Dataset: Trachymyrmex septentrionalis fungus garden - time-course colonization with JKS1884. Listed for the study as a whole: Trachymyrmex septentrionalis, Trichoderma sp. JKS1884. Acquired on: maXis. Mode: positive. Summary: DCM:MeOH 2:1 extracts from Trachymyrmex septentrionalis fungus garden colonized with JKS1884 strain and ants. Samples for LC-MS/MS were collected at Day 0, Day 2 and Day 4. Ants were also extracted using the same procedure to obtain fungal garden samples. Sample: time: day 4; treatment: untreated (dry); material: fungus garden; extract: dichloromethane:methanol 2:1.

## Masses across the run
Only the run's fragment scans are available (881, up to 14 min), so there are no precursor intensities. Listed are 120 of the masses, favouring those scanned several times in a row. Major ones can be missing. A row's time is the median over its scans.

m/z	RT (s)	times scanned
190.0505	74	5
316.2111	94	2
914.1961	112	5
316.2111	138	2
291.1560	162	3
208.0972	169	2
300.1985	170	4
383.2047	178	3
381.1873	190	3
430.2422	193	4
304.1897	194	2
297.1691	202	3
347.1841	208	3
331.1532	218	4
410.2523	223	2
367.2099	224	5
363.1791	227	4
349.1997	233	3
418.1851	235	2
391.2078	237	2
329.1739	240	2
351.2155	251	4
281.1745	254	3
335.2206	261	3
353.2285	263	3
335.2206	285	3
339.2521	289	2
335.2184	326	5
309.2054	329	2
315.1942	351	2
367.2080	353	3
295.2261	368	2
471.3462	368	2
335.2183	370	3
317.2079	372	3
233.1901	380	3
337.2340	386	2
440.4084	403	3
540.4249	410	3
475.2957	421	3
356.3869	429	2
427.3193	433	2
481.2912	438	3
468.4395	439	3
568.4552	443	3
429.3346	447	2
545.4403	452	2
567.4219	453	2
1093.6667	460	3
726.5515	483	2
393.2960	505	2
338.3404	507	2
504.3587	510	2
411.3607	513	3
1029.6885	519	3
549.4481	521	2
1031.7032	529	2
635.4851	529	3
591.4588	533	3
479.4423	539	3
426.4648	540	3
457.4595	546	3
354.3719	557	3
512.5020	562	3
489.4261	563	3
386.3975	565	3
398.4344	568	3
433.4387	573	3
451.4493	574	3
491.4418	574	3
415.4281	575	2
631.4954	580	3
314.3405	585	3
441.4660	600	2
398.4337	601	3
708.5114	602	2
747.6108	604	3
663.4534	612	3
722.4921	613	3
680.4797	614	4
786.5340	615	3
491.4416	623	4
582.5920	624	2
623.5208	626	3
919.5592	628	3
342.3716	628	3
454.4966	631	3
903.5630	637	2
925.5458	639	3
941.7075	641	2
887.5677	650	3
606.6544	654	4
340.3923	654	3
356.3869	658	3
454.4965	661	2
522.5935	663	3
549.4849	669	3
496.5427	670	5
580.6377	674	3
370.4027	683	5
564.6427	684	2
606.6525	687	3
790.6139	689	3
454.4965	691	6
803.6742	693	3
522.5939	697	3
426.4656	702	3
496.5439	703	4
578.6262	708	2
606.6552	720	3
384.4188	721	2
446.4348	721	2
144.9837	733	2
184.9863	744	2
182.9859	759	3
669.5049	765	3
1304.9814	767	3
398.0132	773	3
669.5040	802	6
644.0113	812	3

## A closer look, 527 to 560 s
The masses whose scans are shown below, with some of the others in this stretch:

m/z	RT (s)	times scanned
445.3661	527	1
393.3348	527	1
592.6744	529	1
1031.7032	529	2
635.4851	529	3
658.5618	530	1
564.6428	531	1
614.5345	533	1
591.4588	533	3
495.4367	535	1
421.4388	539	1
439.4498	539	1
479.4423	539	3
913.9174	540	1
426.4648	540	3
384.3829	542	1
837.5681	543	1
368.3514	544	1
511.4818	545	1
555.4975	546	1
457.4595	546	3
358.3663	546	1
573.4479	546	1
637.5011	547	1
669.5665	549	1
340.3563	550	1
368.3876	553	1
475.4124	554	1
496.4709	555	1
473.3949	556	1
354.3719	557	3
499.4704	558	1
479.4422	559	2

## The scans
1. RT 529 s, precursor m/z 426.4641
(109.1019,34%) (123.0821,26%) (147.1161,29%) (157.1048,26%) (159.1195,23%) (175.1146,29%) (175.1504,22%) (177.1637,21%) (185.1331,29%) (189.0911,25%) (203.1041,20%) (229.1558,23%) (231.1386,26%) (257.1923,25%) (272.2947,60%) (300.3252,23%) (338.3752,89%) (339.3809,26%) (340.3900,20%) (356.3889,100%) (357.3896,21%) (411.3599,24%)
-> Ion formula probably C28H60NO+. This scan alone may not settle the call. Some main peaks are unassigned, so the spectrum may be mixed.

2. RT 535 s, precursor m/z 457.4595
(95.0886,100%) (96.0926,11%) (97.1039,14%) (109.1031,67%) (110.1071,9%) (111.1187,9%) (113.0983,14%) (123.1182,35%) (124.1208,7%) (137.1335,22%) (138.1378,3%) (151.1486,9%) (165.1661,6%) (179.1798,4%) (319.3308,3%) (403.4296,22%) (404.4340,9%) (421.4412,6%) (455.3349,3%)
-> C29H61O3+; most likely C29H60O3 as [M+H]+. No structure assigned. Some main peaks are unassigned, so the spectrum may be mixed.

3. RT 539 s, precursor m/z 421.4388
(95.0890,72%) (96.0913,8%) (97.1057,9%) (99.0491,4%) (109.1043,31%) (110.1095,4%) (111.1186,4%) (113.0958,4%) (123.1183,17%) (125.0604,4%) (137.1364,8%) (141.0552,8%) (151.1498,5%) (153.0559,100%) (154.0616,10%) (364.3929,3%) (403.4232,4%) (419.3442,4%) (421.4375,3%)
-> Ion formula probably C29H57O+. Another ion of the same compound would help confirm this. Some main peaks are unassigned, so the spectrum may be mixed.

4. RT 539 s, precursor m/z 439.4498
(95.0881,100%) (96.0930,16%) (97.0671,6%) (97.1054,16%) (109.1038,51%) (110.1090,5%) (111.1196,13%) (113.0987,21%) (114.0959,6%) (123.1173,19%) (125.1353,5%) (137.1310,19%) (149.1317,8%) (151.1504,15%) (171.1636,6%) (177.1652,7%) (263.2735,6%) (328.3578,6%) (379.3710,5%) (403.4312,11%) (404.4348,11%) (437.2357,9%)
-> Ion formula probably C29H59O2+. Some main peaks are unassigned, so the spectrum may be mixed.

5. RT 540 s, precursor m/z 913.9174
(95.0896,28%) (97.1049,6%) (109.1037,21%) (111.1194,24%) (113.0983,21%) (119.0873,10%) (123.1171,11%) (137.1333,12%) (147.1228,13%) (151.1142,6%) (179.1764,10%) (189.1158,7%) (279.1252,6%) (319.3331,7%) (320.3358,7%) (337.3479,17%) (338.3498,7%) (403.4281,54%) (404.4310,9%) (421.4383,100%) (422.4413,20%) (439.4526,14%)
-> Ion formula probably C58H121O6+. Another ion of the same compound would help confirm this.

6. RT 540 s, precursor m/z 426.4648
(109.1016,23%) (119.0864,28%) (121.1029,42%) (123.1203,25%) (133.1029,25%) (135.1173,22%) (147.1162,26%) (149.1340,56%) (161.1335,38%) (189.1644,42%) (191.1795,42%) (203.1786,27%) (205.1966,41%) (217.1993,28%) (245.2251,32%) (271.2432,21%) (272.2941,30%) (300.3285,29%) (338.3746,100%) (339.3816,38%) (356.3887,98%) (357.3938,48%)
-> Ion formula probably C28H60NO+. This scan alone may not settle the call.

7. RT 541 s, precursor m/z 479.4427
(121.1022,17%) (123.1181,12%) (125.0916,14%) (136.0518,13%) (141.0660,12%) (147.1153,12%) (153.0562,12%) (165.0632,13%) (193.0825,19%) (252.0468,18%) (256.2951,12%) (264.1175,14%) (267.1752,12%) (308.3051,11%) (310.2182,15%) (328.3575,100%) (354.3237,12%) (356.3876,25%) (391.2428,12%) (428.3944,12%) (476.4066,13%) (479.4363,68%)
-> Low-mass fragments fit 153.0562 C8H9O3+, 141.0660 C6H9N2O2+, 123.1181 C9H15+, 121.1022 C9H13+.

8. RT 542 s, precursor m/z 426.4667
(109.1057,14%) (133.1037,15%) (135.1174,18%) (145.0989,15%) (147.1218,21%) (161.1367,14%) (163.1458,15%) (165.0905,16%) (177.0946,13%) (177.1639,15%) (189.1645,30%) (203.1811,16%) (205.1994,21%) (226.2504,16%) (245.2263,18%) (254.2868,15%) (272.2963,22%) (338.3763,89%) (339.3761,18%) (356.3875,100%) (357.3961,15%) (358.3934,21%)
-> Ion formula probably C28H60NO+.

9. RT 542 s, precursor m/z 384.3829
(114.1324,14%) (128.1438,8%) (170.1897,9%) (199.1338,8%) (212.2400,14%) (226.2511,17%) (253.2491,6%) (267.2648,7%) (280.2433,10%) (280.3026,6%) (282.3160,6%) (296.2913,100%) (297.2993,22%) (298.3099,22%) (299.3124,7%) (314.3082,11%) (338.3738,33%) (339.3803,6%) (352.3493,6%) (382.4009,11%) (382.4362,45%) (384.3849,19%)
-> Ion formula probably C24H50NO2+. Some main peaks are unassigned, so the spectrum may be mixed.

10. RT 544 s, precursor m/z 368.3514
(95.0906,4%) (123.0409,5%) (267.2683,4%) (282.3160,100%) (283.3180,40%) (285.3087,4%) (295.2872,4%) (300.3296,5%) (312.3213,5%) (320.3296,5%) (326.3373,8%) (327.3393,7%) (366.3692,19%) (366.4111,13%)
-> Composition C23H46NO2+; not identified further. This scan alone may not settle the call. Estimated probability 0.94.
Assigned peaks:
  282.3160 C19H40N+
  300.3296 C19H42NO+

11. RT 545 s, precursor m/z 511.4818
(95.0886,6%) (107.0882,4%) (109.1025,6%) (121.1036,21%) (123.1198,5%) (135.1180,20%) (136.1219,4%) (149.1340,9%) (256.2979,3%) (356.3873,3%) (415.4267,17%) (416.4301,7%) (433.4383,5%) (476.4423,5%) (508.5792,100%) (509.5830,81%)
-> Low-mass fragments fit 149.1340 C11H17+, 135.1180 C10H15+, 109.1025 C8H13+.

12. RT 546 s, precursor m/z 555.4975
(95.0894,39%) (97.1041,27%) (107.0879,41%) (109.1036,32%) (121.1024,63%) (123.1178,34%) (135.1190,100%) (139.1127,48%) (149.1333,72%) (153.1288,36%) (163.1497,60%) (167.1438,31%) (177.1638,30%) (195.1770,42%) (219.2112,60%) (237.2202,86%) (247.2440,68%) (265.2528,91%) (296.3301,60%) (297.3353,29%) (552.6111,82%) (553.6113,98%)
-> Composition C34H67O5+; not identified further. This scan alone may not settle the call.

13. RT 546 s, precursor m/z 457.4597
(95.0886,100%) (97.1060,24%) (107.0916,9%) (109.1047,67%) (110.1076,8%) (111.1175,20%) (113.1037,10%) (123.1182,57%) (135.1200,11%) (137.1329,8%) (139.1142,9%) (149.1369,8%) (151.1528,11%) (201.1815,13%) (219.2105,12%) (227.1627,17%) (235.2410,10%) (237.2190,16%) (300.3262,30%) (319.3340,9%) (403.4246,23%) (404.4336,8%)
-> C29H61O3+; most likely C29H60O3 as [M+H]+. No structure assigned. Some main peaks are unassigned, so the spectrum may be mixed.

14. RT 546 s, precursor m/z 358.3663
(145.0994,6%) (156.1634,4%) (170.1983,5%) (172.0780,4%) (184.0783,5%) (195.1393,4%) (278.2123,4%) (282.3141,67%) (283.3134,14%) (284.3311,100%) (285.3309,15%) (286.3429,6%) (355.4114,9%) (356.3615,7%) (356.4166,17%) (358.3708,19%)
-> Composition C22H48NO2+; not identified further. This scan alone may not settle the call.

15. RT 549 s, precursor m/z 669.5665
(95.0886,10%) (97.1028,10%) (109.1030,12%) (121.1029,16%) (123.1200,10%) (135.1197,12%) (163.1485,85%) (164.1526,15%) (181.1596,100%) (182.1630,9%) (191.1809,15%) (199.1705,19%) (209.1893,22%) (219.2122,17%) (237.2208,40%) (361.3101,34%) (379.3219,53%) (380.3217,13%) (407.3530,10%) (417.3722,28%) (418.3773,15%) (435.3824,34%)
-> Low-mass fragments fit 163.1485 C12H19+, 121.1029 C9H13+, 97.1028 C7H13+.

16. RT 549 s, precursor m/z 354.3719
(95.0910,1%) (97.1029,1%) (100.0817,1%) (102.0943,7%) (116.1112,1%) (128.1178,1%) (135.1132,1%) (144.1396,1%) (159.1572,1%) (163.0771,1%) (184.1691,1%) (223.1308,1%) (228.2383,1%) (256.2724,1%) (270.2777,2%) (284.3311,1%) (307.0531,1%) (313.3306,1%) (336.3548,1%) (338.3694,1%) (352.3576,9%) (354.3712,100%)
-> Low-mass fragments fit 144.1396 C8H18NO+, 135.1132 C5H15N2O2+.

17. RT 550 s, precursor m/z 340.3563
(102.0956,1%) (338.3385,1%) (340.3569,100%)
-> Composition C22H46NO+; not identified further. This scan alone may not settle the call.

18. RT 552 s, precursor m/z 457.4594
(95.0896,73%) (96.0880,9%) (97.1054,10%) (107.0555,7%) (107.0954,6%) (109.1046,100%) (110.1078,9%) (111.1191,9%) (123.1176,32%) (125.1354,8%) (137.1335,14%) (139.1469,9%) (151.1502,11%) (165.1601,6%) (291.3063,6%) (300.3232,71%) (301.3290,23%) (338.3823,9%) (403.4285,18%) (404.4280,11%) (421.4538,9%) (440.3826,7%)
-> Ion formula probably C29H61O3+. This scan alone may not settle the call. Some main peaks are unassigned, so the spectrum may be mixed.

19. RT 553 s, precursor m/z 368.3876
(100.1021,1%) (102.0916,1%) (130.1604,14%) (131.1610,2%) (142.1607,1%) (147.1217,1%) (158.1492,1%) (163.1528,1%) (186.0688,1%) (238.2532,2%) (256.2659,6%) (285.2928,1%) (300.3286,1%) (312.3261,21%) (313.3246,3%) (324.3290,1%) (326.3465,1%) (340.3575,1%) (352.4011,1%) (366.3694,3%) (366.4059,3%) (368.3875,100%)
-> Mass differences fit C4H8 to 312.3261. Ranked ion formulas (unconfirmed): C24H50NO+, score 0.82. The first would be C24H49NO as [M+H]+. Assuming C24H50NO+: assigned ions: 340.3575 C22H46NO+, 324.3290 C21H42NO+, 312.3261 C20H42NO+, 300.3286 C19H42NO+, 256.2659 C16H34NO+, 238.2532 C16H32N+, 142.1607 C9H20N+, 130.1604 C8H20N+, 102.0916 C5H12NO+.

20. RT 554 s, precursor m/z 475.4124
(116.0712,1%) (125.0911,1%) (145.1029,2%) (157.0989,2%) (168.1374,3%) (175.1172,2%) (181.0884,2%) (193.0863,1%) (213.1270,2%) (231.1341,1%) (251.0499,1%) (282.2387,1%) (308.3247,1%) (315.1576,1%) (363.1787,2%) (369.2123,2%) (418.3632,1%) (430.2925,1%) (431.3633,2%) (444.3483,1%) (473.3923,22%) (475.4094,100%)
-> Low-mass fragments fit 145.1029 C11H13+, 116.0712 C5H10NO2+.

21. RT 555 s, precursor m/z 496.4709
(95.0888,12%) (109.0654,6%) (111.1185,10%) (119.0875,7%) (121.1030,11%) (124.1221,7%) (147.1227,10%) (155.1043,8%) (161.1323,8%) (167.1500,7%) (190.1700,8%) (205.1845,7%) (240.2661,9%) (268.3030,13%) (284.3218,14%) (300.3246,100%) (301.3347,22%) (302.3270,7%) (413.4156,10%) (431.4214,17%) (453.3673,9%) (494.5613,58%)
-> Ion formula probably C31H62NO3+. This scan alone may not settle the call.

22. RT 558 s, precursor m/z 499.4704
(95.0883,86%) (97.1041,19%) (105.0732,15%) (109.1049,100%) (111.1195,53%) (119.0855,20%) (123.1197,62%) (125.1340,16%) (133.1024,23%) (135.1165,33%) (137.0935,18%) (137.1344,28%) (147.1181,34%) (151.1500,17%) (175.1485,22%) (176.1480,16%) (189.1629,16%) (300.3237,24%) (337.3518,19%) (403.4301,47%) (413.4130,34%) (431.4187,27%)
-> Ion formula probably C31H63O4+. Some main peaks are unassigned, so the spectrum may be mixed.

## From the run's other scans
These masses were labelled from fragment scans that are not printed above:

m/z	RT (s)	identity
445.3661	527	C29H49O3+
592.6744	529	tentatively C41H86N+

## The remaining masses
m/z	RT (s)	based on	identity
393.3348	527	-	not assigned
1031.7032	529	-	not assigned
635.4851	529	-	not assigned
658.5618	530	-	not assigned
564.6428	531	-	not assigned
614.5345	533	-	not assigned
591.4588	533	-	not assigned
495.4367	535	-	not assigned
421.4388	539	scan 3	tentatively C29H57O+ (the spectrum may be mixed)
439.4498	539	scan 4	tentatively C29H59O2+ (the spectrum may be mixed)
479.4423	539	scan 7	not assigned
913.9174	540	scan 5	tentatively C58H121O6+
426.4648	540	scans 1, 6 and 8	tentatively C28H60NO+ (the spectrum may be mixed)
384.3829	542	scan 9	tentatively C24H50NO2+ (the spectrum may be mixed)
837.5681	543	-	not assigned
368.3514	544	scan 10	probably C23H46NO2+
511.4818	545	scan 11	not assigned
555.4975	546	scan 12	probably C34H67O5+
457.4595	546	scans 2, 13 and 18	probably C29H60O3 [M+H]+ (the spectrum may be mixed)
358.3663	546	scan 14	probably C22H48NO2+
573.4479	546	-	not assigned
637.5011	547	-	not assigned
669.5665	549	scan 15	not assigned
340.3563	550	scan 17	probably C22H46NO+
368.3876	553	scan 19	not assigned
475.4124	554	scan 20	not assigned
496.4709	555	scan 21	tentatively C31H62NO3+
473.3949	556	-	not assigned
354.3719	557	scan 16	not assigned
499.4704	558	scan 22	tentatively C31H63O4+ (the spectrum may be mixed)
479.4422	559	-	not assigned